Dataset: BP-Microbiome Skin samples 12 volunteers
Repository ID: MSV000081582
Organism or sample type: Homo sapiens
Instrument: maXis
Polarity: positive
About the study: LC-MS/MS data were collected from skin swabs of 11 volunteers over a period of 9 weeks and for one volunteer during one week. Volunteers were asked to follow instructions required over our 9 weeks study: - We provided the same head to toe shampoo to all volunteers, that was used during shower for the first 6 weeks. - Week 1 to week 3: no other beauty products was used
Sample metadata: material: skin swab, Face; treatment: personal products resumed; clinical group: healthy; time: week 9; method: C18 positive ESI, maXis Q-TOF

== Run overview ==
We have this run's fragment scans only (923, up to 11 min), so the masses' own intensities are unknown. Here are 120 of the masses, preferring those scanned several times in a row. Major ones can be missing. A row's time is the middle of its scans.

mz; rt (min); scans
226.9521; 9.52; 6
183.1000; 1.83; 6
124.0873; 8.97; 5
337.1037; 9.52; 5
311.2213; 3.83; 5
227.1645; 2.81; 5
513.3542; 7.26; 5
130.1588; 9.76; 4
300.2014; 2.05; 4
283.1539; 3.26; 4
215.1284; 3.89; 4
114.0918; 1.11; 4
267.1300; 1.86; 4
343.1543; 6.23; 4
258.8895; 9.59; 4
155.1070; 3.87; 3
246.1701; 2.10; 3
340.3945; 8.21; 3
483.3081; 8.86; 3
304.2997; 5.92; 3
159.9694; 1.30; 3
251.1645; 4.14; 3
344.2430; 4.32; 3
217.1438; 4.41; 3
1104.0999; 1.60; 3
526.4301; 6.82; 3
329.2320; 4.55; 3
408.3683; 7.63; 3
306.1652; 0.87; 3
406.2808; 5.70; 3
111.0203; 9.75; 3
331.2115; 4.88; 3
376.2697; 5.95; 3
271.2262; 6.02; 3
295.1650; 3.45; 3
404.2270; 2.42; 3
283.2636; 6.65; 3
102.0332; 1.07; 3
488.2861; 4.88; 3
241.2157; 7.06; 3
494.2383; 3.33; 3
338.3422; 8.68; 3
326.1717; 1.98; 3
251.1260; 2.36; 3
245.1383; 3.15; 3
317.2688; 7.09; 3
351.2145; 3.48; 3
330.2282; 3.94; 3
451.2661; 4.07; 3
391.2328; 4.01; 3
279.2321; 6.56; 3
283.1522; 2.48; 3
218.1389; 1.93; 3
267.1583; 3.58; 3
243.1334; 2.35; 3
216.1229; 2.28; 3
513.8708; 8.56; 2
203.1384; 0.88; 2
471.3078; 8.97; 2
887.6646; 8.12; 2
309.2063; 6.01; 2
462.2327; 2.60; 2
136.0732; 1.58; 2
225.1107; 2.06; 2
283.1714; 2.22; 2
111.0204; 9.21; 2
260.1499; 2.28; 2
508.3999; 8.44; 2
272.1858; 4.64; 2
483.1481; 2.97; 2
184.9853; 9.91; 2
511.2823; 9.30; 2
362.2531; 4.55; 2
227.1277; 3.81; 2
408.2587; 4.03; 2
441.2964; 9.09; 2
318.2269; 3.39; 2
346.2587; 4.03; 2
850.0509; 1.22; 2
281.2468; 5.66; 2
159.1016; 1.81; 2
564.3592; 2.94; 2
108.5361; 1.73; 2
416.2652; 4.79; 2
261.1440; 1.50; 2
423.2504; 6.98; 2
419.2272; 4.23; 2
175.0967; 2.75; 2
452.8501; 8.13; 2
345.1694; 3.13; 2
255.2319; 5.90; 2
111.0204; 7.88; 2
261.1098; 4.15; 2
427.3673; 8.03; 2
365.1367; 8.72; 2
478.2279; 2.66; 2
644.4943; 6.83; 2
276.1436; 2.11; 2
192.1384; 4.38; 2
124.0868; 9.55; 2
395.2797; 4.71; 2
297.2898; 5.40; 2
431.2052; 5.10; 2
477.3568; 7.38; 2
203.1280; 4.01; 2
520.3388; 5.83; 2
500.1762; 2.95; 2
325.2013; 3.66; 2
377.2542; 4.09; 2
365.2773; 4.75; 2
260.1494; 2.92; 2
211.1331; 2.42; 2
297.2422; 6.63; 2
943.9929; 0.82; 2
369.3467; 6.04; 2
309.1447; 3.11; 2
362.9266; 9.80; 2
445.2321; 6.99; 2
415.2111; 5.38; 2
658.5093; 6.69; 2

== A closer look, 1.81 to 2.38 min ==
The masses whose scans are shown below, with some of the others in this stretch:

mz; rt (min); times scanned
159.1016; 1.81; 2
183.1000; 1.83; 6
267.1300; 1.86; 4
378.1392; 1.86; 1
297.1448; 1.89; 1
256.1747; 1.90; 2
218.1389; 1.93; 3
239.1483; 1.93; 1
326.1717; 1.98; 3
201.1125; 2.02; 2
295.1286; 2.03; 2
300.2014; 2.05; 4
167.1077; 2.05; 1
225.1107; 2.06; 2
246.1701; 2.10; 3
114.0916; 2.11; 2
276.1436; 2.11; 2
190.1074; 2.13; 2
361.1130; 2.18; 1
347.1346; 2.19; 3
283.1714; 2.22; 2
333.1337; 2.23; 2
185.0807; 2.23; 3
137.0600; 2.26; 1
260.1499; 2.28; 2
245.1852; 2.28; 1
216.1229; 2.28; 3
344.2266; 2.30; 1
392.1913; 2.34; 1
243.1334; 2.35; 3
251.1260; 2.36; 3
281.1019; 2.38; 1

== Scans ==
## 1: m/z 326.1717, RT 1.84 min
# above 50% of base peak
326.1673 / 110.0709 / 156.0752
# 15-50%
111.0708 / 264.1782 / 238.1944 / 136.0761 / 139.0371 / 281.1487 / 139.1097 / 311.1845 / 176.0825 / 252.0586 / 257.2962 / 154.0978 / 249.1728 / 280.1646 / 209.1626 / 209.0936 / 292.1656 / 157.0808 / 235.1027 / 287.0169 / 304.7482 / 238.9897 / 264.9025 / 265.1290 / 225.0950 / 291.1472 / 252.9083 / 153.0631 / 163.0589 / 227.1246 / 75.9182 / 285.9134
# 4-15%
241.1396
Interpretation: Neutral losses: CH3NO to 281.1487, CH2O2 to 280.1646. No formula scored well. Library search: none.

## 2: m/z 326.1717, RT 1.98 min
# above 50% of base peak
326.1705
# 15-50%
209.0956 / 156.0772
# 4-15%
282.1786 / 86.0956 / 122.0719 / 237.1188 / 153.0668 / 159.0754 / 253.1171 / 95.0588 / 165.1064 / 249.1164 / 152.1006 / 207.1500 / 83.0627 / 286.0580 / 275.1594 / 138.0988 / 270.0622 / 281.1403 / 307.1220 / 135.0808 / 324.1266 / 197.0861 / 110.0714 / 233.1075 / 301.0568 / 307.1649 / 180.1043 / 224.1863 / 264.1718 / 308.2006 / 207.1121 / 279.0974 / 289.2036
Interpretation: Small ions: 86.0956 C5H12N+. Commonly read as 86.0956 (leucine or isoleucine immonium), though other structures fit. Tentative formulas, best first: C15H24N3O5+, score 0.10. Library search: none.

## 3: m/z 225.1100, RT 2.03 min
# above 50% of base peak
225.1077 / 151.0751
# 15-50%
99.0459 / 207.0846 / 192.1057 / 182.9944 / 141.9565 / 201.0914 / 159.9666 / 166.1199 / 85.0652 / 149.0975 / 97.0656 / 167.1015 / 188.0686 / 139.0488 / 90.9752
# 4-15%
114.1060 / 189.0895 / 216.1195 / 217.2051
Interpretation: Best ion formula, uncertain: C10H18NaO4+. This spectrum alone may not be enough to confirm it. Some main peaks are unassigned, so the spectrum may be mixed.

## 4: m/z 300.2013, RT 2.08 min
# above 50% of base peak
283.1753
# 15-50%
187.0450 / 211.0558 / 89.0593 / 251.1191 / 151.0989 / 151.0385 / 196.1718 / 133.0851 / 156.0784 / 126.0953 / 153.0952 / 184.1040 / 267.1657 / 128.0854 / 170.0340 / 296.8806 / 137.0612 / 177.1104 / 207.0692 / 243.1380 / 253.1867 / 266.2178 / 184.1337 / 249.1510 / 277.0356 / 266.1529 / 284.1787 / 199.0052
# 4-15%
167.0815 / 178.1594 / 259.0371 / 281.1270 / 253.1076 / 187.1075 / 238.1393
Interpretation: The ion is C12H30NO7+. A better scan would help confirm this. Some main peaks are unassigned, so the spectrum may be mixed.

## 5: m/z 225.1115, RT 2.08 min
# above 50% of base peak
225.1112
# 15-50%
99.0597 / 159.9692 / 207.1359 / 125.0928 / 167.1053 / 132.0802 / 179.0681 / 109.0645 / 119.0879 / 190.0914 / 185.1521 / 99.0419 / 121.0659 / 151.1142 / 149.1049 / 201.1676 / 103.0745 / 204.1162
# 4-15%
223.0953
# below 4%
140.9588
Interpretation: Best ion formula, uncertain: C12H17O4+. This spectrum alone may not be enough to confirm it. Some main peaks are unassigned, so the spectrum may be mixed.

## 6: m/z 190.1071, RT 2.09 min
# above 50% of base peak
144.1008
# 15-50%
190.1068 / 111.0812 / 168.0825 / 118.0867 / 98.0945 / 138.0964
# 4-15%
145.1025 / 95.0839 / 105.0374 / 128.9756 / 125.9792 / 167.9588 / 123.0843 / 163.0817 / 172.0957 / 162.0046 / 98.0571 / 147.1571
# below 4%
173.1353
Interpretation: The ion is C8H16NO4+. Class: Carboxylic acids and derivatives.
Peak assignments:
- 95.0839: C7H11+ (CH5NO4 lost)
- 111.0812: C7H11O+ (CH5NO3 lost)
- 118.0867: C5H12NO2+ (C3H4O2 lost)
- 144.1008: C7H14NO2+ (CH2O2 lost)
- 172.0957: C8H14NO3+ (H2O lost)
- 190.1068: C8H16NO4+ (precursor)

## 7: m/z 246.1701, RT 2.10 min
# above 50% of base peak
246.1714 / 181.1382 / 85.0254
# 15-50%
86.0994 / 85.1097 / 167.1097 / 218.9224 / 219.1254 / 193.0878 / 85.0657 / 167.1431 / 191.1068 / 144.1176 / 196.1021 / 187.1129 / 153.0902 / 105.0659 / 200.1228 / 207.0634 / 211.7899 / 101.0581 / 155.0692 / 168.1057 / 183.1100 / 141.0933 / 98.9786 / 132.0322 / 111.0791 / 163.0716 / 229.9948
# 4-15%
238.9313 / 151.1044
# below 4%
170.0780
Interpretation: Best ion formula, uncertain: C12H24NO4+. A better scan would help confirm this. Some main peaks are unassigned, so the spectrum may be mixed.

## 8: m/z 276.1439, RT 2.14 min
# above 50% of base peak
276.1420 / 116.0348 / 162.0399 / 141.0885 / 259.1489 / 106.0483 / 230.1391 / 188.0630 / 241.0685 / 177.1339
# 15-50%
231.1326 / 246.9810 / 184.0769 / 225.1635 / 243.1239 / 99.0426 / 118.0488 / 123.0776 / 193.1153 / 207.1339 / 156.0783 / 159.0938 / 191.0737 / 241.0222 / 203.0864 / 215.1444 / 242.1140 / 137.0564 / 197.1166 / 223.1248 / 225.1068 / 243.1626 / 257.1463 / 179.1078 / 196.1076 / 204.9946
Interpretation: Neutral losses: CH2O2 to 230.1391. Small ions: 118.0488 C4H8NO3+, 106.0483 C3H8NO3+. No formula scored well. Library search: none.

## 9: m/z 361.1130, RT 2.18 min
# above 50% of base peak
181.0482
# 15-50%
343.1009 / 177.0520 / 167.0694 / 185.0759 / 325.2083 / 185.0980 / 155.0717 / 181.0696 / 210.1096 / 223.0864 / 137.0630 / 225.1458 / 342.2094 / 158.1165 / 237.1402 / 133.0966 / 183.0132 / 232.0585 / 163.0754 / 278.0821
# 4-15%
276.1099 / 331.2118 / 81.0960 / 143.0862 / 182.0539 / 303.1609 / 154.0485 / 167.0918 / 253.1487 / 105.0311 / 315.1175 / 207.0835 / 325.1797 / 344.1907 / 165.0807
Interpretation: Best ion formula, uncertain: C15H21O10+. This spectrum alone may not be enough to confirm it. Some main peaks are unassigned, so the spectrum may be mixed.

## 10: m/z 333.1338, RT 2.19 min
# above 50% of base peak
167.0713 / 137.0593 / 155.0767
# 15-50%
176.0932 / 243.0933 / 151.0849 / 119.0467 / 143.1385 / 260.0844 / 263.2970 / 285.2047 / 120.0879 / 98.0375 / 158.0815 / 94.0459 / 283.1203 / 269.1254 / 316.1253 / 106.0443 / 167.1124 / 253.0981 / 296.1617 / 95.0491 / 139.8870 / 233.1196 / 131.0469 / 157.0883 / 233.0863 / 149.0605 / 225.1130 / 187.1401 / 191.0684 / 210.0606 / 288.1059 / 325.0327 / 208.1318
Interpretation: Best ion formula, uncertain: C18H21O6+. A better scan would help confirm this. Some main peaks are unassigned, so the spectrum may be mixed.

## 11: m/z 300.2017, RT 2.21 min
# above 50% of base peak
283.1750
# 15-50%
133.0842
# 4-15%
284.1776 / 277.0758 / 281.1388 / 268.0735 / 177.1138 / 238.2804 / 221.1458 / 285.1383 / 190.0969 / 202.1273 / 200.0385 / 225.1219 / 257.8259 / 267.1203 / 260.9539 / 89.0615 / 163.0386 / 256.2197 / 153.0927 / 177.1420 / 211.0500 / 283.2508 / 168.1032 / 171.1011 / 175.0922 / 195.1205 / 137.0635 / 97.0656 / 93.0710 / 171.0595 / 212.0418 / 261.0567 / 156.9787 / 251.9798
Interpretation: Best ion formula, uncertain: C12H30NO7+. Another ion of the same compound would help confirm this.
Peak assignments:
- 93.0710: C7H9+
- 97.0656: C6H9O+
- 168.1032: C9H14NO2+
- 171.1011: C9H15O3+
- 283.1750: C12H27O7+ (NH3 lost)

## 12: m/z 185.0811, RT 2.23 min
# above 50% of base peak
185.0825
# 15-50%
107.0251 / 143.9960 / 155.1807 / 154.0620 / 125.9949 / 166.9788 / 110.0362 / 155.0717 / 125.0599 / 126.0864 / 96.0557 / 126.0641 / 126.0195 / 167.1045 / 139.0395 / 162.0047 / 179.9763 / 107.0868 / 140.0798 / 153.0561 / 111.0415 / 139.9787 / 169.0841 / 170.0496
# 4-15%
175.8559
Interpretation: Best ion formula, uncertain: C9H13O4+.

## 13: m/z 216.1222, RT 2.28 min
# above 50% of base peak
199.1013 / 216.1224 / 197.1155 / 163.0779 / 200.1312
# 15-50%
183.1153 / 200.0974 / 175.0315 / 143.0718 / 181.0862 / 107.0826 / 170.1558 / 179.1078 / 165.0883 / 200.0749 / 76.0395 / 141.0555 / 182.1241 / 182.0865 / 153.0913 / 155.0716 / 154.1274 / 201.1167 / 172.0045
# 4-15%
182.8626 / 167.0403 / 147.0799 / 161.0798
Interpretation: Best ion formula, uncertain: C10H18NO4+. Some main peaks are unassigned, so the spectrum may be mixed.

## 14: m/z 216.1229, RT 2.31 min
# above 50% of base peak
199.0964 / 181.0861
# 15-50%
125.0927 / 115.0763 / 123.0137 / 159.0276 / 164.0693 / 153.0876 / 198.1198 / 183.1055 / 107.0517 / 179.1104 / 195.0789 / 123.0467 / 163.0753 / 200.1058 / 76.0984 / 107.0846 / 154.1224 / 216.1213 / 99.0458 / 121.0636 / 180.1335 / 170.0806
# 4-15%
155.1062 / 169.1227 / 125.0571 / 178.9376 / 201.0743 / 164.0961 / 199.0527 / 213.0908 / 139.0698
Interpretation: Best ion formula, uncertain: C10H18NO4+.
Peak assignments:
- 107.0846: C8H11+
- 115.0763: C6H11O2+
- 121.0636: C8H9O+
- 154.1224: C9H16NO+ (CH2O3 lost)
- 155.1062: C9H15O2+ (CH3NO2 lost)
- 163.0753: C10H11O2+ (2 H2O + NH3 lost)
- 164.0693: C9H10NO2+
- 170.0806: C8H12NO3+ (C2H6O lost)
- 181.0861: C10H13O3+ (H2O + NH3 lost)
- 199.0964: C10H15O4+ (NH3 lost)
- 216.1213: C10H18NO4+ (precursor)

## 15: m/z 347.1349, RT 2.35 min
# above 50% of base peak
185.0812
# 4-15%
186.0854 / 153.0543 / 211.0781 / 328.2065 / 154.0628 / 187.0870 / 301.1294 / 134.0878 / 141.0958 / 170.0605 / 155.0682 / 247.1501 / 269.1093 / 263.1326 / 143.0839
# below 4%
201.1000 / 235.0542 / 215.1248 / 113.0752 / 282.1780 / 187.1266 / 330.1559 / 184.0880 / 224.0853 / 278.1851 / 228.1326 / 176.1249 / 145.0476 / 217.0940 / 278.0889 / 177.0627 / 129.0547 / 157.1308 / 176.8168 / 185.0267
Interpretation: Ion C15H23O9+, likely [M+H]+ of C15H22O9; structure open.
Peak assignments:
- 143.0839: C11H11+
- 153.0543: C8H9O3+
- 185.0812: C9H13O4+
- 301.1294: C14H21O7+ (CH2O2 lost)

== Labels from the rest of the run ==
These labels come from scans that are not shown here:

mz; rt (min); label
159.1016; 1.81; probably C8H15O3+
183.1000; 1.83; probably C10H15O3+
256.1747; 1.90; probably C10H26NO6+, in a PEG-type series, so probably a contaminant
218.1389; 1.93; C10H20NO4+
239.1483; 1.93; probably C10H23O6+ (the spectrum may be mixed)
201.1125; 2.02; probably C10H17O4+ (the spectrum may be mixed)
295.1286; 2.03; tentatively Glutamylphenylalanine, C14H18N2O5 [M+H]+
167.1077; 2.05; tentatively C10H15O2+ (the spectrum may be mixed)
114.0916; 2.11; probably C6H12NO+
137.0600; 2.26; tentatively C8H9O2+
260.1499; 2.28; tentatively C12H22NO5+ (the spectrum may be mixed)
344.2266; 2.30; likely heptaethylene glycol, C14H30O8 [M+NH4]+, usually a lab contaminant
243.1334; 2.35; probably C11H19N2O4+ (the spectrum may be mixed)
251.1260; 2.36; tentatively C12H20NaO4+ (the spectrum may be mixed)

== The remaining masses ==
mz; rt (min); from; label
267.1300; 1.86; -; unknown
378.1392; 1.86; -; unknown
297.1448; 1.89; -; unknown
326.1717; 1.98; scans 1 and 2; unknown
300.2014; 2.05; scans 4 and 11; probably C12H30NO7+ (the spectrum may be mixed), in a PEG-type series, so probably a contaminant
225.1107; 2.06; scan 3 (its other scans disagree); tentatively C10H18NaO4+ (the spectrum may be mixed)
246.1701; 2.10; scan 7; tentatively C12H24NO4+ (the spectrum may be mixed)
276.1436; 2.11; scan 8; unknown
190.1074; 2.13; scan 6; C8H16NO4+
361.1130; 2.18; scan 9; tentatively C15H21O10+ (the spectrum may be mixed)
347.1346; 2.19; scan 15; probably C15H22O9 [M+H]+
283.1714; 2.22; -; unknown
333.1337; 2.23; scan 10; tentatively C18H21O6+ (the spectrum may be mixed)
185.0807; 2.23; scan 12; tentatively C9H13O4+
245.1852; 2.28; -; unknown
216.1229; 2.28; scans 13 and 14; tentatively C10H18NO4+ (the spectrum may be mixed)
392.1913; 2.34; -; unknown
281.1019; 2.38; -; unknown